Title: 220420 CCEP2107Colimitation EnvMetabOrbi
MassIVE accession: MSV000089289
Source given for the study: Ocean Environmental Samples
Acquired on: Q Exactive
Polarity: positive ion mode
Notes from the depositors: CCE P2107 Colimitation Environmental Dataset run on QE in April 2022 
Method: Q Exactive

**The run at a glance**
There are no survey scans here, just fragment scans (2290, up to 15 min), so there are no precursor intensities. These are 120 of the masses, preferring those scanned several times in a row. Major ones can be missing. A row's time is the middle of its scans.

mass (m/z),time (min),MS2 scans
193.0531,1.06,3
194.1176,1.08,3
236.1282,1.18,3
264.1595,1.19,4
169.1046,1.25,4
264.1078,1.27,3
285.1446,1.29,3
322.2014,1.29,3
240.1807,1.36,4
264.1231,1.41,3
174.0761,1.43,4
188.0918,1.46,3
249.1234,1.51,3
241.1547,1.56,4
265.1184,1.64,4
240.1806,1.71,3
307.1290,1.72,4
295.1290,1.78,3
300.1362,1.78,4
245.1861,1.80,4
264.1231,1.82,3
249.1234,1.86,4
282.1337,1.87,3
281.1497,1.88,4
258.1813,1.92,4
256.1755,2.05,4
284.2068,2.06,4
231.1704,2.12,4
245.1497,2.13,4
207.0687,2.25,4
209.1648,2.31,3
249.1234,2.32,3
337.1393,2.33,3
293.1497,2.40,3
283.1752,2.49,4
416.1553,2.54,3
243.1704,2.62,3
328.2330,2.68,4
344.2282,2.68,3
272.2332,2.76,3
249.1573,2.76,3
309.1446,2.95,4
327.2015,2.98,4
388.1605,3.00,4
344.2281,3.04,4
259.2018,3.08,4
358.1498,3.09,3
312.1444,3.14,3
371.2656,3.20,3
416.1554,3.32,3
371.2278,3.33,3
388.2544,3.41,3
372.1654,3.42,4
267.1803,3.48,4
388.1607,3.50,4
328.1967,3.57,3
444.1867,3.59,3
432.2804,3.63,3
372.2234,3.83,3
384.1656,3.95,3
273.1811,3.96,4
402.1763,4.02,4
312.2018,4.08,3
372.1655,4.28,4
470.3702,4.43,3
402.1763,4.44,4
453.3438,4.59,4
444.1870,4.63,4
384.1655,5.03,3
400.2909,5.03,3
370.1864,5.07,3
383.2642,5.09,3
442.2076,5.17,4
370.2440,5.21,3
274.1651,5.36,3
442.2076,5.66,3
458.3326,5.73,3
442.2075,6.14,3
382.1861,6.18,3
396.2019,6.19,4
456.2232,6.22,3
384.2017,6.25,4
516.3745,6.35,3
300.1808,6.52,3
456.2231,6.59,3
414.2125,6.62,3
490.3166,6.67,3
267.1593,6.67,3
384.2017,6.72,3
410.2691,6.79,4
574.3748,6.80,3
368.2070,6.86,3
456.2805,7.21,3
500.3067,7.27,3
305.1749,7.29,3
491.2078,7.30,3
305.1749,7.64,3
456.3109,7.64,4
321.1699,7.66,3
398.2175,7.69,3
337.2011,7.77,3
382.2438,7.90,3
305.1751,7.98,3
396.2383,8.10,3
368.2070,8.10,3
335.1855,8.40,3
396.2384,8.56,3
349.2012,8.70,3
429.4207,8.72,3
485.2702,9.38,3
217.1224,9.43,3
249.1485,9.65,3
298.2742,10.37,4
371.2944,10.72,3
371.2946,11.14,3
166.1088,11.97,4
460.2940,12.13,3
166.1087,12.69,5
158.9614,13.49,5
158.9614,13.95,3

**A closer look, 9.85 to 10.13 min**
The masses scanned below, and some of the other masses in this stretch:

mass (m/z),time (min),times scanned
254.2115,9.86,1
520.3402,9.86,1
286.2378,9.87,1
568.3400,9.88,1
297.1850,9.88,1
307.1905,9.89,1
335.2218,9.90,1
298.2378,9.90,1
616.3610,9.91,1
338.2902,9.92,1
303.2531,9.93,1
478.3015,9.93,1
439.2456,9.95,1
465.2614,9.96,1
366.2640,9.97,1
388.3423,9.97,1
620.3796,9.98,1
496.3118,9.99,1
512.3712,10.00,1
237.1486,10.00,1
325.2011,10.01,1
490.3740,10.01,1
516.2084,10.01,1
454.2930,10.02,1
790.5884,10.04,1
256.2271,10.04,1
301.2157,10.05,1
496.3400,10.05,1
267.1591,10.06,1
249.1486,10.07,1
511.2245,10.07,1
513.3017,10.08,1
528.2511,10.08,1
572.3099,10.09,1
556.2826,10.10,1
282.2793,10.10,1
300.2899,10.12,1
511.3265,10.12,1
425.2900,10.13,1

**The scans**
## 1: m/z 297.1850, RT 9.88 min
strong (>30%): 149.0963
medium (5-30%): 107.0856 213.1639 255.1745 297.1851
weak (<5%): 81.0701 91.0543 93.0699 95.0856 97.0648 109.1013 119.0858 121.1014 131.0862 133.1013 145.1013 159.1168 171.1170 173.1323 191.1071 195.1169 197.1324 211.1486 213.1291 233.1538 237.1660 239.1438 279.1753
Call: Composition C20H25O2+; not identified further. Confidence 1.00.
Peaks: 297.1851 C20H25O2+ precursor; 255.1745 C18H23O+ (loss of C2H2O); 213.1639 C16H21+ (loss of C4H4O2); 149.0963 C10H13O+; 107.0856 C8H11+

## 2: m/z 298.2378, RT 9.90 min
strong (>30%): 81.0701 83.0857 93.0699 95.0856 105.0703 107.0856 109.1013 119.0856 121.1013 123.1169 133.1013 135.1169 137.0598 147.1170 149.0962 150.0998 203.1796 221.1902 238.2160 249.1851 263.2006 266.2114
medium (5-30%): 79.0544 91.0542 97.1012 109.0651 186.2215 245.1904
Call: Composition C17H32NO3+; not identified further. Confidence 0.97.
Peaks: 266.2114 C16H28NO2+ (loss of CH4O); 263.2006 C17H27O2+ (loss of H2O + NH3); 249.1851 C16H25O2+; 245.1904 C17H25O+ (loss of 2 H2O + NH3); 238.2160 C15H28NO+ (loss of C2H4O2); 221.1902 C15H25O+ (loss of C2H7NO2); 203.1796 C15H23+; 186.2215 C12H28N+; 149.0962 C10H13O+; 147.1170 C11H15+; 137.0598 C8H9O2+; 135.1169 C10H15+; 133.1013 C10H13+; 123.1169 C9H15+; 121.1013 C9H13+; 119.0856 C9H11+; 109.1013 C8H13+; 109.0651 C7H9O+; 107.0856 C8H11+; 105.0703 C8H9+; 97.1012 C7H13+; 95.0856 C7H11+; 93.0699 C7H9+; 91.0542 C7H7+; 83.0857 C6H11+; 81.0701 C6H9+; 79.0544 C6H7+

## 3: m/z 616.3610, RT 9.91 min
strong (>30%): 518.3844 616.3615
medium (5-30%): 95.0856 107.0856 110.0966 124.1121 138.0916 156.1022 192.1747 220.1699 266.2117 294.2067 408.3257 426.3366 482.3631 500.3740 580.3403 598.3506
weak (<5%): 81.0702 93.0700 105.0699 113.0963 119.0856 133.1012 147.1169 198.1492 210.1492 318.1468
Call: Precursor loses H2O to 598.3506, 2 H2O to 580.3403, H3PO4 to 518.3844. Small ions: 156.1022 C8H14NO2+, 147.1169 C11H15+, 138.0916 C8H12NO+, 133.1012 C10H13+, 124.1121 C8H14N+, 110.0966 C7H12N+, 107.0856 C8H11+, 95.0856 C7H11+. Ranked ion formulas (unconfirmed): C33H55KNO7+ 0.27. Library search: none.

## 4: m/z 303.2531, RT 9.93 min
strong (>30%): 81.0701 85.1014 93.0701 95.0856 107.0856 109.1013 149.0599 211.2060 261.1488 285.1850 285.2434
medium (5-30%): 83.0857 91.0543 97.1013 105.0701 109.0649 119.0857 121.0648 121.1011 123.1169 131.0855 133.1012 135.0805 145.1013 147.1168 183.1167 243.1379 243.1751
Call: Likely the lipid MG 14:0 (C17H34O4, [M+H]+). Confidence 0.80.
Peaks: 285.2434 C17H33O3+ (loss of H2O); 211.2060 C14H27O+ (loss of C3H8O3); 147.1168 C11H15+; 145.1013 C11H13+; 135.0805 C9H11O+; 133.1012 C10H13+; 131.0855 C10H11+; 123.1169 C9H15+; 121.1011 C9H13+; 121.0648 C8H9O+; 119.0857 C9H11+; 109.1013 C8H13+; 109.0649 C7H9O+; 107.0856 C8H11+; 105.0701 C8H9+; 97.1013 C7H13+; 95.0856 C7H11+; 93.0701 C7H9+; 91.0543 C7H7+; 85.1014 C6H13+; 83.0857 C6H11+; 81.0701 C6H9+

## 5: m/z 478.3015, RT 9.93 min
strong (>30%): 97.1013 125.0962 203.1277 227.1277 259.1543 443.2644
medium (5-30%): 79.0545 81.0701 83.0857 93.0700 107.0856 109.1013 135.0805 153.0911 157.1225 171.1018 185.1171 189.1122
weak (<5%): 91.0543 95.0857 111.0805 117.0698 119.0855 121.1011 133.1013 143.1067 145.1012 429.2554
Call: Ion formula probably C23H44NO9+.
Peaks: 443.2644 C23H39O8+ (loss of H2O + NH3); 259.1543 C13H23O5+; 227.1277 C12H19O4+; 203.1277 C10H19O4+; 189.1122 C9H17O4+; 185.1171 C10H17O3+; 171.1018 C9H15O3+; 157.1225 C9H17O2+; 153.0911 C9H13O2+; 135.0805 C9H11O+; 125.0962 C8H13O+; 119.0855 C9H11+; 109.1013 C8H13+; 107.0856 C8H11+; 97.1013 C7H13+; 95.0857 C7H11+; 93.0700 C7H9+; 83.0857 C6H11+; 81.0701 C6H9+; 79.0545 C6H7+

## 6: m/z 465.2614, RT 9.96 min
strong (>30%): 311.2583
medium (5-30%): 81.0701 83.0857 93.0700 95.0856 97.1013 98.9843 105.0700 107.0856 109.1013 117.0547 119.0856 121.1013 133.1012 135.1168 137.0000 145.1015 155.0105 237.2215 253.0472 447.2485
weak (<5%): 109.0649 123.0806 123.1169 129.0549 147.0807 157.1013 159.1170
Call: Ion formula probably C22H42O8P+. Confidence 0.81.
Peaks: 311.2583 C19H35O3+; 253.0472 C8H14O7P+; 237.2215 C16H29O+; 155.0105 C3H8O5P+; 147.0807 C10H11O+; 145.1015 C11H13+; 137.0000 C3H6O4P+; 135.1168 C10H15+; 133.1012 C10H13+; 123.1169 C9H15+; 121.1013 C9H13+; 119.0856 C9H11+; 117.0547 C5H9O3+; 109.1013 C8H13+; 109.0649 C7H9O+; 107.0856 C8H11+; 105.0700 C8H9+; 98.9843 H4O4P+; 97.1013 C7H13+; 95.0856 C7H11+; 93.0700 C7H9+; 83.0857 C6H11+; 81.0701 C6H9+

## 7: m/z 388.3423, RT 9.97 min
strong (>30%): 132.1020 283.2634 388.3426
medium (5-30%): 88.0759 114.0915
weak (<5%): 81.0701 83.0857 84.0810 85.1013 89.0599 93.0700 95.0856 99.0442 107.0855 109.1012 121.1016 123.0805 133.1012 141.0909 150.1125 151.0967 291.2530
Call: Composition C22H46NO4+; not identified further. Confidence 1.00.
Peaks: 388.3426 C22H46NO4+ precursor; 283.2634 C18H35O2+; 132.1020 C6H14NO2+; 114.0915 C6H12NO+; 88.0759 C4H10NO+

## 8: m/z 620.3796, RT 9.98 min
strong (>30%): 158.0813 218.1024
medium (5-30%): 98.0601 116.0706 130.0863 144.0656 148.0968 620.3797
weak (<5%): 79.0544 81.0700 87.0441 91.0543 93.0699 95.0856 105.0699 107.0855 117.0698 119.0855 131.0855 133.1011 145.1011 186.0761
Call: Ranked ion formulas (unconfirmed): C34H54NO9+ 0.81. If C34H54NO9+: peaks explained: 218.1024 C9H16NO5+, 158.0813 C7H12NO3+. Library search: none.

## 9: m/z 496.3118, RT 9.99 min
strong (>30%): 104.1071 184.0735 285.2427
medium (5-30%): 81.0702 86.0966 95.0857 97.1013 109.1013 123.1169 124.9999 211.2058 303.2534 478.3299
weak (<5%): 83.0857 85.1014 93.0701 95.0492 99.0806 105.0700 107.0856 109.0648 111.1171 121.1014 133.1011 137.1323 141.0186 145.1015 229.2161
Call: Small ions: 123.1169 C9H15+, 109.1013 C8H13+, 104.1071 C5H14NO+, 97.1013 C7H13+, 95.0857 C7H11+, 86.0966 C5H12N+, 81.0702 C6H9+. Often a marker: 104.1071 (choline); isomers are possible. No formula scored well. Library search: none.

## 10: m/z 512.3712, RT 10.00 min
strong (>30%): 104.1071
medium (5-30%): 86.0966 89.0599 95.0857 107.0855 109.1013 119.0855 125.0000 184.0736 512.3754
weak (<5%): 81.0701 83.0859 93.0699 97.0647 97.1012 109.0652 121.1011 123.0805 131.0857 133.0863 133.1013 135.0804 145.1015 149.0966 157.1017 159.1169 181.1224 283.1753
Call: Likely formula C25H54NO7P ([M+H]+, ion C25H55NO7P+). Confidence 0.91.
Chance of each structure for C25H54NO7P [M+H]+: 0.24 1-O-(2-methoxyhexadecyl)-glycerol-3-phosphocholine, CCCCCCCCCCCCCCC(COCC(O)COP(=O)([O-])OCC[N+](C)(C)C)OC; 0.76 something else
Peaks: 512.3754 C25H55NO7P+ precursor; 184.0736 C5H15NO4P+; 145.1015 C11H13+; 135.0804 C9H11O+; 125.0000 C2H6O4P+; 121.1011 C9H13+; 119.0855 C9H11+; 109.1013 C8H13+; 107.0855 C8H11+; 104.1071 C5H14NO+; 95.0857 C7H11+; 93.0699 C7H9+; 86.0966 C5H12N+; 81.0701 C6H9+

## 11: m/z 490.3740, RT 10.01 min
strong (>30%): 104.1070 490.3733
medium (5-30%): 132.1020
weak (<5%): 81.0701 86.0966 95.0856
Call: Composition C26H52NO7+; not identified further. Confidence 0.99.
Peaks: 490.3733 C26H52NO7+ precursor; 132.1020 C6H14NO2+; 104.1070 C5H14NO+

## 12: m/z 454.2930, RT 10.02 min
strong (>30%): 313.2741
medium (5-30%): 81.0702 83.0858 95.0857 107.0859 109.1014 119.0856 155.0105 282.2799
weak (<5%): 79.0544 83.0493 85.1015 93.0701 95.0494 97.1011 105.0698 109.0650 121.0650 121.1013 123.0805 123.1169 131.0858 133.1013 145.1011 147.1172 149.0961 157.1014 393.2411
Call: LPE 16:0, C21H44NO7P, [M+H]+; lysophosphatidylethanolamine by its class-specific fragments. Branching and the place of the chain on the backbone are not determined.
Peaks: 393.2411 C19H38O6P+ (loss of C2H7NO); 313.2741 C19H37O3+; 282.2799 C18H36NO+; 155.0105 C3H8O5P+; 145.1011 C11H13+; 121.1013 C9H13+; 119.0856 C9H11+; 109.1014 C8H13+; 107.0859 C8H11+; 95.0857 C7H11+; 93.0701 C7H9+; 85.1015 C6H13+; 83.0858 C6H11+; 81.0702 C6H9+

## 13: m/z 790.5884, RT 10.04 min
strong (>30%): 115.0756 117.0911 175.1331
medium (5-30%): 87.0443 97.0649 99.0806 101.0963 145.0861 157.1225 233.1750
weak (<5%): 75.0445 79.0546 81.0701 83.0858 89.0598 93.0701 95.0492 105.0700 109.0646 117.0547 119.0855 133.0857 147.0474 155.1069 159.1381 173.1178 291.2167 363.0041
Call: Likely CC(O)COC(C)COC(C)COC(C)COC(C)COC(C)COC(C)COC(C)COC(C)COC(C)COC(C)COC(C)COC(C)CO (C39H80O14, [M+NH4]+). Confidence 0.75.
Chance of each structure for C39H80O14 [M+NH4]+: 0.75 CC(O)COC(C)COC(C)COC(C)COC(C)COC(C)COC(C)COC(C)COC(C)COC(C)COC(C)COC(C)COC(C)CO; 0.25 something else
Peaks: 233.1750 C12H25O4+; 175.1331 C9H19O3+; 157.1225 C9H17O2+; 145.0861 C7H13O3+; 117.0911 C6H13O2+; 115.0756 C6H11O2+; 101.0963 C6H13O+; 99.0806 C6H11O+; 97.0649 C6H9O+; 87.0443 C4H7O2+; 81.0701 C6H9+

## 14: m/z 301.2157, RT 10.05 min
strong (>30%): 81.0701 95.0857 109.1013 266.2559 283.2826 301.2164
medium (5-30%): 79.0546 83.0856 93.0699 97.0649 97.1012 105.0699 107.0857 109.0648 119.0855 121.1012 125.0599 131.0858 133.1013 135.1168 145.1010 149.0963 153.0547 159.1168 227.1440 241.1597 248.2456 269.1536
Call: Ion formula probably C20H29O2+. Confidence 0.85.
Peaks: 301.2164 C20H29O2+ precursor; 241.1597 C17H21O+ (loss of C3H8O); 227.1440 C16H19O+ (loss of C4H10O); 159.1168 C12H15+; 149.0963 C10H13O+; 145.1010 C11H13+; 135.1168 C10H15+; 133.1013 C10H13+; 131.0858 C10H11+; 125.0599 C7H9O2+; 121.1012 C9H13+; 119.0855 C9H11+; 109.1013 C8H13+; 109.0648 C7H9O+; 107.0857 C8H11+; 105.0699 C8H9+; 97.1012 C7H13+; 97.0649 C6H9O+; 95.0857 C7H11+; 93.0699 C7H9+; 83.0856 C6H11+; 81.0701 C6H9+; 79.0546 C6H7+

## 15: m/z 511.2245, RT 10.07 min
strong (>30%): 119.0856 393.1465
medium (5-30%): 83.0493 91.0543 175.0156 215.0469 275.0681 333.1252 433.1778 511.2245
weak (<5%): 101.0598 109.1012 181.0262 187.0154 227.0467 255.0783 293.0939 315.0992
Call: Ion formula probably C29H36O6P+. Confidence 0.78.
Chance of each structure for C29H35O6P [M+H]+: 0.10 CC(C)(c1ccccc1)c1ccc(OP2(=O)OCC(CO)(CO)CO2)c(C(C)(C)c2ccccc2)c1 (in silico); 0.90 something else
Peaks: 511.2245 C29H36O6P+ precursor; 433.1778 C23H30O6P+ (loss of C6H6); 393.1465 C20H26O6P+; 333.1252 C18H22O4P+; 315.0992 C14H20O6P+; 275.0681 C11H16O6P+; 215.0469 C9H12O4P+; 175.0156 C6H8O4P+; 119.0856 C9H11+; 101.0598 C5H9O2+; 91.0543 C7H7+; 83.0493 C5H7O+

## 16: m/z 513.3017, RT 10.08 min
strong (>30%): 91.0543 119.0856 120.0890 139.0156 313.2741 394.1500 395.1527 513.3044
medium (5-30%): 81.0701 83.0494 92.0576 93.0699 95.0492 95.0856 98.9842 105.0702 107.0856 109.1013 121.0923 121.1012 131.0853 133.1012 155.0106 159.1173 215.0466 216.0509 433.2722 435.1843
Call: Small ions: 159.1173 C12H15+, 133.1012 C10H13+, 131.0853 C10H11+, 121.1012 C9H13+, 119.0856 C9H11+, 109.1013 C8H13+, 107.0856 C8H11+, 105.0702 C8H9+, 95.0856 C7H11+, 95.0492 C6H7O+, 93.0699 C7H9+, 91.0543 C7H7+, 83.0494 C5H7O+, 81.0701 C6H9+. Often a marker: 91.0543 (benzyl or tropylium); isomers are possible. No formula scored well. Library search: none.

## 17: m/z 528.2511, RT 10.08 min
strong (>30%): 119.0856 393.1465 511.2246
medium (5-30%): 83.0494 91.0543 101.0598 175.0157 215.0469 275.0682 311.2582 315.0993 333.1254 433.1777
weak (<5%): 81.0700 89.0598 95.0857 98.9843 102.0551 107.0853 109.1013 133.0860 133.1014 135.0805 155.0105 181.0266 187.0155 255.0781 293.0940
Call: Ion formula probably C29H39NO6P+. Confidence 0.75.
Peaks: 511.2246 C29H36O6P+ (loss of NH3); 433.1777 C23H30O6P+ (loss of C6H9N); 393.1465 C20H26O6P+; 333.1254 C18H22O4P+; 315.0993 C14H20O6P+; 275.0682 C11H16O6P+; 215.0469 C9H12O4P+; 175.0157 C6H8O4P+; 119.0856 C9H11+; 101.0598 C5H9O2+; 91.0543 C7H7+; 83.0494 C5H7O+

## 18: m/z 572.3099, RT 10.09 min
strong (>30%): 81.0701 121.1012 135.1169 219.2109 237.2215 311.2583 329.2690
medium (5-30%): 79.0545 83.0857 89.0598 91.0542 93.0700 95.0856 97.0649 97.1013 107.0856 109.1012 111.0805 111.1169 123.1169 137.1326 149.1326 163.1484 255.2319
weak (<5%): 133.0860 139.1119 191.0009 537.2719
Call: Likely the lipid SQMG 16:1 (C25H46O11S, [M+NH4]+). Confidence 0.79.
Peaks: 537.2719 C25H45O10S+ (loss of H2O + NH3); 329.2690 C19H37O4+; 311.2583 C19H35O3+; 255.2319 C16H31O2+; 237.2215 C16H29O+; 219.2109 C16H27+; 191.0009 C6H7O5S+; 163.1484 C12H19+; 149.1326 C11H17+; 139.1119 C9H15O+; 137.1326 C10H17+; 135.1169 C10H15+; 123.1169 C9H15+; 121.1012 C9H13+; 111.1169 C8H15+; 111.0805 C7H11O+; 109.1012 C8H13+; 107.0856 C8H11+; 97.1013 C7H13+; 97.0649 C6H9O+; 95.0856 C7H11+; 93.0700 C7H9+; 91.0542 C7H7+; 89.0598 C4H9O2+; 83.0857 C6H11+; 81.0701 C6H9+; 79.0545 C6H7+

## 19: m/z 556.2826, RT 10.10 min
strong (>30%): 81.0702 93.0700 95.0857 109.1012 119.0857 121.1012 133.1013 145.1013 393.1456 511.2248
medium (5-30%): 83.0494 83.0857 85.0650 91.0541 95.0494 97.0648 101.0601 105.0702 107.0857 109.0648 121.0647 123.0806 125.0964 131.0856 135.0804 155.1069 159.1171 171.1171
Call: Precursor loses C2H7N to 511.2248. Small ions: 171.1171 C13H15+, 159.1171 C12H15+, 155.1069 C9H15O2+, 145.1013 C11H13+, 135.0804 C9H11O+, 133.1013 C10H13+, 131.0856 C10H11+, 125.0964 C8H13O+, 123.0806 C8H11O+, 121.1012 C9H13+, 121.0647 C8H9O+, 119.0857 C9H11+, 109.1012 C8H13+, 109.0648 C7H9O+, 107.0857 C8H11+, 105.0702 C8H9+, 101.0601 C5H9O2+, 97.0648 C6H9O+, 95.0857 C7H11+, 95.0494 C6H7O+, 93.0700 C7H9+, 91.0541 C7H7+, 85.0650 C5H9O+, 83.0857 C6H11+, 83.0494 C5H7O+, 81.0702 C6H9+. Often a marker: 91.0541 (benzyl or tropylium); isomers are possible. No formula scored well. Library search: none.

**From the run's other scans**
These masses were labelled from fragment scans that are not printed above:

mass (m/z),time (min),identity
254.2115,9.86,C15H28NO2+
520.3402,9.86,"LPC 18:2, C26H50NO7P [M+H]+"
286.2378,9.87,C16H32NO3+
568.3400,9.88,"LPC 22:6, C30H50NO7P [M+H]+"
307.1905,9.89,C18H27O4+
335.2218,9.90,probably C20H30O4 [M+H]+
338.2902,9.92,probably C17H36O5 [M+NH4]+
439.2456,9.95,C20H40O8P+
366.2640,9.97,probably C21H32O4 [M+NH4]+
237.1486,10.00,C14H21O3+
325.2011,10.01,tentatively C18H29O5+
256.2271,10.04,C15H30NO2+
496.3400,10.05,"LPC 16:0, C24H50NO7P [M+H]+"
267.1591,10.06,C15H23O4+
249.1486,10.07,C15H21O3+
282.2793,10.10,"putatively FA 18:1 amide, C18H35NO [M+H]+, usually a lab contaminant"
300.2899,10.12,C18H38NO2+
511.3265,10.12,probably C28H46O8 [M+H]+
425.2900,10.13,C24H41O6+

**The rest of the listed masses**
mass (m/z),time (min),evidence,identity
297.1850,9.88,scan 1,C20H25O2+
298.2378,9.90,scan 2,C17H32NO3+
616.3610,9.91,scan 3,not assigned
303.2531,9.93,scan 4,"likely MG 14:0, C17H34O4 [M+H]+"
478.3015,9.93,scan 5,tentatively C23H44NO9+
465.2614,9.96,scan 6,tentatively C22H42O8P+
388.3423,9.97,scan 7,C22H46NO4+
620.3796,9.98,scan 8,not assigned
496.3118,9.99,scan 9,not assigned
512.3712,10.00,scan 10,probably C25H54NO7P [M+H]+
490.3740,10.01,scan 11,C26H52NO7+
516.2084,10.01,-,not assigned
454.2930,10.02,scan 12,"LPE 16:0, C21H44NO7P [M+H]+"
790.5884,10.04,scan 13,"likely CC(O)COC(C)COC(C)COC(C)COC(C)COC(C)COC(C)COC(C)COC(C)COC(C)COC(C)COC(C)COC(C)CO, C39H80O14 [M+NH4]+, usually a lab contaminant"
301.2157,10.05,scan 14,tentatively C20H29O2+
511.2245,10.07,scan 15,tentatively C29H36O6P+
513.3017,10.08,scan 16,not assigned
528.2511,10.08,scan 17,tentatively C29H39NO6P+
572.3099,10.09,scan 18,"likely SQMG 16:1, C25H46O11S [M+NH4]+"
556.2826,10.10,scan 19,not assigned